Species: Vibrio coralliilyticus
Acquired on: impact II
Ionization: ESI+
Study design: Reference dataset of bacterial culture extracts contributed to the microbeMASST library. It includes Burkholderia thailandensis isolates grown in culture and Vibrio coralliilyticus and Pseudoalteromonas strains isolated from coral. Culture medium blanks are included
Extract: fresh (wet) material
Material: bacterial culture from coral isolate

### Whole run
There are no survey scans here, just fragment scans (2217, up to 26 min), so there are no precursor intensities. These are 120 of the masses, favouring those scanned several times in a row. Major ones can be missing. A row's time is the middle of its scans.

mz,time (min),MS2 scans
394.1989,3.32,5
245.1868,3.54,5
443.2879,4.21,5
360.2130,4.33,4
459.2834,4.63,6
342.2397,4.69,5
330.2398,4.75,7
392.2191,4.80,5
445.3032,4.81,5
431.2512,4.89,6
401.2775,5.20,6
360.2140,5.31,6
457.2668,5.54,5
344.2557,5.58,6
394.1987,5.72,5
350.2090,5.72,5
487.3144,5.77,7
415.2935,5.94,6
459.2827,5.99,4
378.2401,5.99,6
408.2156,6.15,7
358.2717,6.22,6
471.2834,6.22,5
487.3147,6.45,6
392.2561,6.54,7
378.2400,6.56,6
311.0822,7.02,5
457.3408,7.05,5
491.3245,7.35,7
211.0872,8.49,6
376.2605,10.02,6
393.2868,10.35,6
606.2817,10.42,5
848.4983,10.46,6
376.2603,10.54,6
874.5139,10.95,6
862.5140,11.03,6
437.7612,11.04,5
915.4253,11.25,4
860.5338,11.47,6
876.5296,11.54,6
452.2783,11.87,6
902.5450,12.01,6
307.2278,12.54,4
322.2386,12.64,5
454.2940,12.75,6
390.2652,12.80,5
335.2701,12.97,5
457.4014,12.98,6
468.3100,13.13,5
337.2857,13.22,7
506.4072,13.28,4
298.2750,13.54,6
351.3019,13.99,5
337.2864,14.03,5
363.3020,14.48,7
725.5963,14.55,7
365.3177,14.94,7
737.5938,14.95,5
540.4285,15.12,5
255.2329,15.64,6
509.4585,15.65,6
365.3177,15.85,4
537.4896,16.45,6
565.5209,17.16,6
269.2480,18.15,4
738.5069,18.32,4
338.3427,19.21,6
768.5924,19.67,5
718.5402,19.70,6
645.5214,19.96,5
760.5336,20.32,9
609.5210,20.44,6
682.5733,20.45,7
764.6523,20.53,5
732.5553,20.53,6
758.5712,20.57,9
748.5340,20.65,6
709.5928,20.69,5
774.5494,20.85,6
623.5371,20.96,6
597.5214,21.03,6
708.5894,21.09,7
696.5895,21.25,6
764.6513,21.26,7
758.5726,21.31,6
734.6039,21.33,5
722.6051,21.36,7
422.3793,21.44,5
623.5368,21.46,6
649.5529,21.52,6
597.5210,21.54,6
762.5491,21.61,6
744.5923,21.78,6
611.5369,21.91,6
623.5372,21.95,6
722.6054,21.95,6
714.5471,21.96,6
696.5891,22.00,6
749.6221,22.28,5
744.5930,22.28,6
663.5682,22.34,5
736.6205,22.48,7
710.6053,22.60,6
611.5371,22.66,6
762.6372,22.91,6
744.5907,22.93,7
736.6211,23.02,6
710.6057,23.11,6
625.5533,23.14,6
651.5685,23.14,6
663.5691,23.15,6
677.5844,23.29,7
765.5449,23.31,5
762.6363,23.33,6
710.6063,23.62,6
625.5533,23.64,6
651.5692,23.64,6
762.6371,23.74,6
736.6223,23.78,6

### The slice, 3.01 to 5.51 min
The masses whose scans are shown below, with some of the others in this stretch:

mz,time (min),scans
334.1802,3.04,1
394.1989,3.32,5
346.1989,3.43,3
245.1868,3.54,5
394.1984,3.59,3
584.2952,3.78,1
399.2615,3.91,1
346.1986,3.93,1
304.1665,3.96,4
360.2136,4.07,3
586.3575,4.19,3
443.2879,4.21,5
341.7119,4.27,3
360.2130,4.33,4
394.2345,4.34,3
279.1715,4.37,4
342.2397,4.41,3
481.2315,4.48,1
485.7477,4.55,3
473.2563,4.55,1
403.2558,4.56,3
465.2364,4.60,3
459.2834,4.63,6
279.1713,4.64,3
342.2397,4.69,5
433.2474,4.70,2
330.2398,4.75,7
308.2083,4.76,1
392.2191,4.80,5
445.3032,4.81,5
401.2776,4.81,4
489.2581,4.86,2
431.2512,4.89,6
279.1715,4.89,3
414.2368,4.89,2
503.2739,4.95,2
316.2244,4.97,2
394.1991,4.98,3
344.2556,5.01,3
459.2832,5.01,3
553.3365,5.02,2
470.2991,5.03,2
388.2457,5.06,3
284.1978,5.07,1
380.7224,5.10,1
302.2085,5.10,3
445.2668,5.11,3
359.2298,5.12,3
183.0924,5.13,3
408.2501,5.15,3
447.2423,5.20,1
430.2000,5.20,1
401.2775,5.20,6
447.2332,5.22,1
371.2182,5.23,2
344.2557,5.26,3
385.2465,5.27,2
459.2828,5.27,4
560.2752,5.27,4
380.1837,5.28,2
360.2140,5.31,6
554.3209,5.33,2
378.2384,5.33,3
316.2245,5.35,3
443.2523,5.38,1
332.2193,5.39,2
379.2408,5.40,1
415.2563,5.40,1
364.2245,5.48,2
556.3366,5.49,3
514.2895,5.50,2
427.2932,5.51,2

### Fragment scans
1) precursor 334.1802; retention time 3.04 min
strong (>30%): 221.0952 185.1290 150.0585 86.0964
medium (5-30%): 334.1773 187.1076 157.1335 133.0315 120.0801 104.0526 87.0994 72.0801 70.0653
Ion C14H28N3O4S+, likely [M+H]+ of C14H27N3O4S; structure open. (p = 0.98). Class: Polypeptides.
Candidates for C14H27N3O4S [M+H]+, with the chance of each: Ile-Ala-Met, CCC(C)C(N)C(=O)NC(C)C(=O)NC(CCSC)C(=O)O (0.50); none of these (0.50)

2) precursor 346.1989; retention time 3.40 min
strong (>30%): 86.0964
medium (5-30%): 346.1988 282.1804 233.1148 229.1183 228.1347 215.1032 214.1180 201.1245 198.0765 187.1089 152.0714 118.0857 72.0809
Assigned ions: 229.1183 C10H17N2O4+, 215.1032 C9H15N2O4+, 86.0964 C5H12N+, 72.0809 C4H10N+. Ion C15H28N3O6+, likely [M+H]+ of C15H27N3O6; structure open. (p = 0.97). Class: Polypeptides.
Candidates for C15H27N3O6 [M+H]+, with the chance of each: Ile-Asp-Val, CCC(C)C(N)C(=O)NC(CC(=O)O)C(=O)NC(C(=O)O)C(C)C (0.48); Leu-Asp-Val, CC(C)CC(N)C(=O)NC(CC(=O)O)C(=O)NC(C(=O)O)C(C)C (0.17); none of these (0.35)

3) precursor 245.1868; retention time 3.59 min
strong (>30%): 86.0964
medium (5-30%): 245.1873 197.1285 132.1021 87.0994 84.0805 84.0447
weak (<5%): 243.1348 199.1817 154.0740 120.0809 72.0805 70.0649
Diagnostic: 86.0964 leucine/isoleucine immonium. Level 2: Leucylleucine | C12H24N2O3 | [M+H]+ | CC(C)CC(N)C(=O)NC(CC(C)C)C(=O)O Ambiguous: H-Leu-Ile-OH (CCC(C)C(NC(=O)C(N)CC(C)C)C(=O)O) fits too.

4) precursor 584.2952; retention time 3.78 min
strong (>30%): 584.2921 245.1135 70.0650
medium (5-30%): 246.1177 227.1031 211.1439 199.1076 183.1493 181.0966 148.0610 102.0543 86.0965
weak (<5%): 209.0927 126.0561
The ion is C26H42N5O10+. (p = 0.99) Class: Polypeptides.

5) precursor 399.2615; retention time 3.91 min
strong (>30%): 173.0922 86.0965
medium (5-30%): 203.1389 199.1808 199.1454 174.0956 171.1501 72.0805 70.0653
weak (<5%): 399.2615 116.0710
Fragments: 203.1389 C9H19N2O3+, 173.0922 C7H13N2O3+, 86.0965 C5H12N+, 70.0653 C4H8N+. Ion C19H35N4O5+, likely [M+H]+ of C19H34N4O5; structure open. (p = 0.98)

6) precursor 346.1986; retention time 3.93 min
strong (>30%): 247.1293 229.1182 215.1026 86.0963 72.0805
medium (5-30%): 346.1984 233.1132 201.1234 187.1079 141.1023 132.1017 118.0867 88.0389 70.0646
Ion C15H28N3O6+, likely [M+H]+ of C15H27N3O6; structure open. (p = 0.97). Class: Polypeptides.
Candidates for C15H27N3O6 [M+H]+, with the chance of each: Val-Asp-Ile, CCC(C)C(NC(=O)C(CC(=O)O)NC(=O)C(N)C(C)C)C(=O)O (0.09); Val-Asp-Leu, CC(C)CC(NC(=O)C(CC(=O)O)NC(=O)C(N)C(C)C)C(=O)O (0.07); none of these (0.84)

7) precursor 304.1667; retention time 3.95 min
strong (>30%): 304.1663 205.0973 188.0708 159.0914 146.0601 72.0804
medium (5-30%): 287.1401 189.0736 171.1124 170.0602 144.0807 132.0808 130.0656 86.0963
Diagnostic: 159.0914 tryptophan immonium, 72.0804 valine immonium. [M+H]+ of C16H21N3O3. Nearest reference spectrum Val-trp, CC(C)C(N)C(=O)NC(Cc1c[nH]c2ccccc12)C(=O)O; the fit is partial, so an isomer is as likely. Belongs to Carboxylic acids and derivatives.

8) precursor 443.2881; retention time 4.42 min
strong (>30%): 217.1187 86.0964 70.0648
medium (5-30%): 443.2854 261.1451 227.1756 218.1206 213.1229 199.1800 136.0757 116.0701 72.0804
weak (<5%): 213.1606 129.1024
Ion C21H39N4O6+, likely [M+H]+ of C21H38N4O6; structure open. (p = 0.98).
Candidates for C21H38N4O6 [M+H]+, with the chance of each: CCC(C)C(N)C(=O)NC(C(=O)N1CCCC1C(=O)NC(C(=O)O)C(C)O)C(C)CC (in silico) (0.05); CCC(C)C(NC(=O)C(N)CC(C)C)C(=O)N1CCCC1C(=O)NC(C(=O)O)C(C)O (in silico) (0.04); CCC(C)C(N)C(=O)NC(CC(C)C)C(=O)N1CCCC1C(=O)NC(C(=O)O)C(C)O (in silico) (0.03); none of these (0.88)

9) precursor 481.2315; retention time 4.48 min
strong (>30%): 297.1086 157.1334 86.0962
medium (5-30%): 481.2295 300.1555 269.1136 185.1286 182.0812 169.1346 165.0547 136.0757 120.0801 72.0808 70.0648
Assigned product ions: 297.1086 C13H17N2O6+, 157.1334 C8H17N2O+, 86.0962 C5H12N+. Ion C22H33N4O8+, likely [M+H]+ of C22H32N4O8; structure open. (p = 0.93) Class: Polypeptides.

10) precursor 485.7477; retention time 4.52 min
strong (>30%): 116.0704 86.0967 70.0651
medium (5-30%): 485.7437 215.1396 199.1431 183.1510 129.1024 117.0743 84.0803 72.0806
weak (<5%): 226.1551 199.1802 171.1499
By mass alone: 129.1024 C6H13N2O+, 116.0704 C5H10NO2+, 86.0967 C5H12N+, 84.0803 C5H10N+, 70.0651 C4H8N+. Often a marker: 86.0967 (leucine or isoleucine immonium), 70.0651 (proline immonium); isomers are possible.

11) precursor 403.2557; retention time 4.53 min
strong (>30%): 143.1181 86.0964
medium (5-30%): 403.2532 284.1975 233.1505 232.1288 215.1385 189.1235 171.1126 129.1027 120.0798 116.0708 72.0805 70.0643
Ion C18H35N4O6+, likely [M+H]+ of C18H34N4O6; structure open. (p = 0.98)

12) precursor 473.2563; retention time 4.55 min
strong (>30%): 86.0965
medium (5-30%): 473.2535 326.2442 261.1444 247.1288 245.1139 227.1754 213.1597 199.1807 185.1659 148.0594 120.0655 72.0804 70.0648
By mass alone: 120.0655 C4H10NO3+, 86.0965 C5H12N+, 72.0804 C4H10N+, 70.0648 C4H8N+. Often a marker: 86.0965 (leucine or isoleucine immonium), 70.0648 (proline immonium); isomers are possible.

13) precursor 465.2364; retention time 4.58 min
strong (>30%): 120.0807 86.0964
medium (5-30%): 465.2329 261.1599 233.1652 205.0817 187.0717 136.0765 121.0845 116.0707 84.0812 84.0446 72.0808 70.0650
Ion C22H33N4O7+, likely [M+H]+ of C22H32N4O7; structure open. (p = 0.97) Class: Polypeptides.

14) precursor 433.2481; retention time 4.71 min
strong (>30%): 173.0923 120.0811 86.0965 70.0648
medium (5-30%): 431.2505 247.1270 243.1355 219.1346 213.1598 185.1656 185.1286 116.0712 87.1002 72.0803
Ion C22H33N4O5+, likely [M+H]+ of C22H32N4O5; structure open. (p = 0.91)

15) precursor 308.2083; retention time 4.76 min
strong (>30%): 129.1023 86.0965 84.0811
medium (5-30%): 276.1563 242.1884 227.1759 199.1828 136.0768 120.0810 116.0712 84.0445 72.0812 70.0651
By mass alone: 129.1023 C6H13N2O+, 120.0810 C8H10N+, 86.0965 C5H12N+, 84.0811 C5H10N+, 70.0651 C4H8N+. Often a marker: 86.0965 (leucine or isoleucine immonium), 84.0811 (lysine or pipecolate immonium), 70.0651 (proline immonium); isomers are possible.

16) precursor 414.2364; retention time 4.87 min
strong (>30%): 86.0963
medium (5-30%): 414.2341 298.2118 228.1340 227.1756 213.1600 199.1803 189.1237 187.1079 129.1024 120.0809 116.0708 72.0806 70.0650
Ion C18H32N5O6+, likely [M+H]+ of C18H31N5O6; structure open. (p = 0.76).
Candidates for C18H31N5O6 [M+H]+, with the chance of each: CC(C)CC(N)C(=O)NC(CC(N)=O)C(=O)NC(C)C(=O)N1CCCC1C(=O)O (in silico) (0.08); CCC(C)C(N)C(=O)NC(CC(N)=O)C(=O)NC(C)C(=O)N1CCCC1C(=O)O (in silico) (0.04); none of these (0.88)

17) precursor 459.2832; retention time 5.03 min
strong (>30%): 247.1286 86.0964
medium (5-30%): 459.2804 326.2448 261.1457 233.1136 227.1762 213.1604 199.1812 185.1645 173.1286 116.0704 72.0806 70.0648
Ion C21H39N4O7+, likely [M+H]+ of C21H38N4O7; structure open. (p = 0.99)

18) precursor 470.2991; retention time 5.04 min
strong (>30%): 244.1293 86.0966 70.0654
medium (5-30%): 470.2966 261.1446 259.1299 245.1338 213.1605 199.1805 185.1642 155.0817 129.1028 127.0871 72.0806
Ion C22H40N5O6+, likely [M+H]+ of C22H39N5O6; structure open. (p = 0.94). Class: Polypeptides.
Candidates for C22H39N5O6 [M+H]+, with the chance of each: CCC(C)C(NC(=O)C(N)CC(C)C)C(=O)N1CCCC1C(=O)NC(CCC(N)=O)C(=O)O (in silico) (0.07); CCC(C)C(N)C(=O)NC(C(=O)N1CCCC1C(=O)NC(CCC(N)=O)C(=O)O)C(C)CC (in silico) (0.05); CCC(C)C(N)C(=O)NC(CC(C)C)C(=O)N1CCCC1C(=O)NC(CCC(N)=O)C(=O)O (in silico) (0.03); none of these (0.85)

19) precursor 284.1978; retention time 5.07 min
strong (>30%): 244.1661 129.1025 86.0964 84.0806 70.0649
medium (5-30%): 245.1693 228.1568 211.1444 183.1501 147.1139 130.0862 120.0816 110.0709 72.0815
Ion C14H26N3O3+, likely [M+H]+ of C14H25N3O3; structure open. (p = 0.84) Class: Carboxylic acids and derivatives.

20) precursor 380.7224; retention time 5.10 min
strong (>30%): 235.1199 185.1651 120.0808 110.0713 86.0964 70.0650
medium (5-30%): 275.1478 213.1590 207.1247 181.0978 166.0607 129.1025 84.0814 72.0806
By mass alone: 129.1025 C6H13N2O+, 120.0808 C8H10N+, 86.0964 C5H12N+, 72.0806 C4H10N+, 70.0650 C4H8N+. Often a marker: 120.0808 (phenylalanine immonium), 86.0964 (leucine or isoleucine immonium), 70.0650 (proline immonium); isomers are possible.

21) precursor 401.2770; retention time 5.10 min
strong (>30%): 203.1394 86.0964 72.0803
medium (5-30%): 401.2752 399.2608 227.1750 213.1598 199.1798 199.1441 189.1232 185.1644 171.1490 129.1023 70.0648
Ion C19H37N4O5+, likely [M+H]+ of C19H36N4O5; structure open. (p = 0.97) Class: Polypeptides.

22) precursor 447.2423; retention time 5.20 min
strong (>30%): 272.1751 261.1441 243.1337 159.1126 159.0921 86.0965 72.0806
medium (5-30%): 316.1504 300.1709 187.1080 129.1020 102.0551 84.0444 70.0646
By mass alone: 159.0921 C10H11N2+, 102.0551 C4H8NO2+, 86.0965 C5H12N+, 72.0806 C4H10N+, 70.0646 C4H8N+. Often a marker: 159.0921 (tryptophan immonium), 86.0965 (leucine or isoleucine immonium), 70.0646 (proline immonium); isomers are possible.

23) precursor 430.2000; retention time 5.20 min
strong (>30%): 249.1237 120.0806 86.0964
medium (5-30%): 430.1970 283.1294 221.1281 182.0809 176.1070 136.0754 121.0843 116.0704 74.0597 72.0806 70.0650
Peaks explained: 120.0806 C8H10N+, 86.0964 C5H12N+. Ion C22H28N3O6+, likely [M+H]+ of C22H27N3O6; structure open. (p = 0.98). Class: Carboxylic acids and derivatives.
Candidates for C22H27N3O6 [M+H]+, with the chance of each: Phe-Thr-Tyr, CC(O)C(NC(=O)C(N)Cc1ccccc1)C(=O)NC(Cc1ccc(O)cc1)C(=O)O (0.49); none of these (0.51)

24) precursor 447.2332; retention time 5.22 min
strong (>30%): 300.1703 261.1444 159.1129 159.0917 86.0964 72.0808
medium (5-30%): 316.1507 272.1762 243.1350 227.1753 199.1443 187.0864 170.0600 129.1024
By mass alone: 159.1129 C7H15N2O2+, 159.0917 C10H11N2+, 129.1024 C6H13N2O+, 86.0964 C5H12N+, 72.0808 C4H10N+. Often a marker: 159.0917 (tryptophan immonium), 86.0964 (leucine or isoleucine immonium); isomers are possible. Formula candidates: C19H32N6NaO5+, score 0.40; C24H35N2O4S+, score 0.32.

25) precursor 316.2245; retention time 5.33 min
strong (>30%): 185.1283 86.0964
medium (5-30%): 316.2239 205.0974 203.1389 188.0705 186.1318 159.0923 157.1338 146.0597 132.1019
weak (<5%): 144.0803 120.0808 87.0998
Fragment formulas: 185.1283 C9H17N2O2+, 86.0964 C5H12N+. Ion C15H30N3O4+, likely [M+H]+ of C15H29N3O4; structure open. (p = 0.96).
Candidates for C15H29N3O4 [M+H]+, with the chance of each: Leu-Ala-Leu, CC(C)CC(N)C(=O)NC(C)C(=O)NC(CC(C)C)C(=O)O (0.13); none of these (0.87)

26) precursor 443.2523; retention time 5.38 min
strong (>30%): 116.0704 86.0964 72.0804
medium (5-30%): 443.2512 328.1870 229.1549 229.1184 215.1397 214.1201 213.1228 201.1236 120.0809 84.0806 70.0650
Ion C20H35N4O7+, likely [M+H]+ of C20H34N4O7; structure open. (p = 0.96)

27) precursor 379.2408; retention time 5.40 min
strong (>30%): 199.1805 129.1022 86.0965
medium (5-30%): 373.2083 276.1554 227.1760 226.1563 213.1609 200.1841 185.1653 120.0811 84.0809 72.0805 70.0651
By mass alone: 129.1022 C6H13N2O+, 120.0811 C8H10N+, 86.0965 C5H12N+, 84.0809 C5H10N+, 70.0651 C4H8N+. Often a marker: 86.0965 (leucine or isoleucine immonium), 84.0809 (lysine or pipecolate immonium), 70.0651 (proline immonium); isomers are possible.

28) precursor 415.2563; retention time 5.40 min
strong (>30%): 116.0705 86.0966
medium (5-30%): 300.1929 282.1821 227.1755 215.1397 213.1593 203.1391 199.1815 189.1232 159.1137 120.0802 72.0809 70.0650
Ion C19H35N4O6+, likely [M+H]+ of C19H34N4O6; structure open. (p = 0.99)

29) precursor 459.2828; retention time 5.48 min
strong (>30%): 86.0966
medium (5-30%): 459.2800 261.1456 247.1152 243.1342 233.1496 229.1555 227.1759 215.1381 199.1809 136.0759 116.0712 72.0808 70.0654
Assigned product ions: 227.1759 C12H23N2O2+, 86.0966 C5H12N+. Ion C21H39N4O7+, likely [M+H]+ of C21H38N4O7; structure open. (p = 0.96)

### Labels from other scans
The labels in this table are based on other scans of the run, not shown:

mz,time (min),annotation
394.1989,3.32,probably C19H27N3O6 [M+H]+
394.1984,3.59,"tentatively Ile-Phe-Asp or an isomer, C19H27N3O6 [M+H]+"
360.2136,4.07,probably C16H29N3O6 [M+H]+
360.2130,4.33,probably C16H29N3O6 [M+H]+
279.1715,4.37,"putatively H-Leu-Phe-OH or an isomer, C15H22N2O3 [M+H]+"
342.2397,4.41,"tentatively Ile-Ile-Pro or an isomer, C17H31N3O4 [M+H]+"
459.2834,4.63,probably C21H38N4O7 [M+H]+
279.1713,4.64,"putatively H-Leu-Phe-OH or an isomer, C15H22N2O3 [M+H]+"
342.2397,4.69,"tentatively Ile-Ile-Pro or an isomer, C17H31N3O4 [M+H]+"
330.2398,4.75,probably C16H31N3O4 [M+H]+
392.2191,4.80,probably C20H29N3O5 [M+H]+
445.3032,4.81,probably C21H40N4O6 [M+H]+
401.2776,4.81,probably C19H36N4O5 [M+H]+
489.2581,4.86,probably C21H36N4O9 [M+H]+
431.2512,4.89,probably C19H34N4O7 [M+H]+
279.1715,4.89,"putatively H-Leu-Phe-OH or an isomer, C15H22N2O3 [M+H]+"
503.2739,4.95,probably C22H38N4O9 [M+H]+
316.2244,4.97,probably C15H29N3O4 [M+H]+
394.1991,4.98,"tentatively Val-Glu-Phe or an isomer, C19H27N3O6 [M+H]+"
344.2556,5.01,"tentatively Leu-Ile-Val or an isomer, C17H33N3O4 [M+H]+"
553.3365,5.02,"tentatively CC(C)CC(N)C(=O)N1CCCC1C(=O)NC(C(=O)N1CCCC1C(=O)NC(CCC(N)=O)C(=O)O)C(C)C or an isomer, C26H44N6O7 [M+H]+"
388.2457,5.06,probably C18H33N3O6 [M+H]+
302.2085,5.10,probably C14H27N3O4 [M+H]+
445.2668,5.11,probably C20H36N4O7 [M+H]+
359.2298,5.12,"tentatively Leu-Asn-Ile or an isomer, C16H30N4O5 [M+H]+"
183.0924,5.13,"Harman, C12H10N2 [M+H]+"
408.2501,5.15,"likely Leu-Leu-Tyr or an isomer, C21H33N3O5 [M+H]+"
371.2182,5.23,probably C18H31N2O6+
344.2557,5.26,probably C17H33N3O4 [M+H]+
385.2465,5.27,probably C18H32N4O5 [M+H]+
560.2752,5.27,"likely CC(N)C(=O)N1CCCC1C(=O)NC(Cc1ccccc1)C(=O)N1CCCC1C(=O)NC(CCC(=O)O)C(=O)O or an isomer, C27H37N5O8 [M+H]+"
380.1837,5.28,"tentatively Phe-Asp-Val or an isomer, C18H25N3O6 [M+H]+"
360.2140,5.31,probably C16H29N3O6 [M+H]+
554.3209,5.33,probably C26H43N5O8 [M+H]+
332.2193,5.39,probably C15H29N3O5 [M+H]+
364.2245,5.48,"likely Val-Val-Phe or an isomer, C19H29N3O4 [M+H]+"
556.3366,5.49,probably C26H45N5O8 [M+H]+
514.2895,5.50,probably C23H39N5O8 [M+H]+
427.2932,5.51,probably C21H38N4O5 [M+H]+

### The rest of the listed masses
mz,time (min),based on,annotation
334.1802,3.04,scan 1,probably C14H27N3O4S [M+H]+
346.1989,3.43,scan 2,probably C15H27N3O6 [M+H]+
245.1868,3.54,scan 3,"putatively Leucylleucine or an isomer, C12H24N2O3 [M+H]+"
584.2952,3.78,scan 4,C26H42N5O10+
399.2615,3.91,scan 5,probably C19H34N4O5 [M+H]+
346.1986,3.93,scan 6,probably C15H27N3O6 [M+H]+
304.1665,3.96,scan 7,"tentatively Val-trp or an isomer, C16H21N3O3 [M+H]+"
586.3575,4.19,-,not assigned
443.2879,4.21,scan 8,probably C21H38N4O6 [M+H]+
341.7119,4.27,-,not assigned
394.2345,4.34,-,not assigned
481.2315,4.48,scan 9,probably C22H32N4O8 [M+H]+
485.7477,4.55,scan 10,not assigned
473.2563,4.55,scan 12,not assigned
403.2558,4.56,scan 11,probably C18H34N4O6 [M+H]+
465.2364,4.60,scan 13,probably C22H32N4O7 [M+H]+
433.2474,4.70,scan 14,probably C22H32N4O5 [M+H]+
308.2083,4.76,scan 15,not assigned
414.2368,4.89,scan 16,probably C18H31N5O6 [M+H]+
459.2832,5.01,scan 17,probably C21H38N4O7 [M+H]+
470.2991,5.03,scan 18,probably C22H39N5O6 [M+H]+
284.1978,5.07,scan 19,probably C14H25N3O3 [M+H]+
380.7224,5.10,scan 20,not assigned
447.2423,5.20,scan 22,not assigned
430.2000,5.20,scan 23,probably C22H27N3O6 [M+H]+
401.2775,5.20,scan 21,probably C19H36N4O5 [M+H]+
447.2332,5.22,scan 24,not assigned
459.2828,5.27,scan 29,probably C21H38N4O7 [M+H]+
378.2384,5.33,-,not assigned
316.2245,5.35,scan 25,probably C15H29N3O4 [M+H]+
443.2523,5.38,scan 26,probably C20H34N4O7 [M+H]+
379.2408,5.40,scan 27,not assigned
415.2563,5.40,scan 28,probably C19H34N4O6 [M+H]+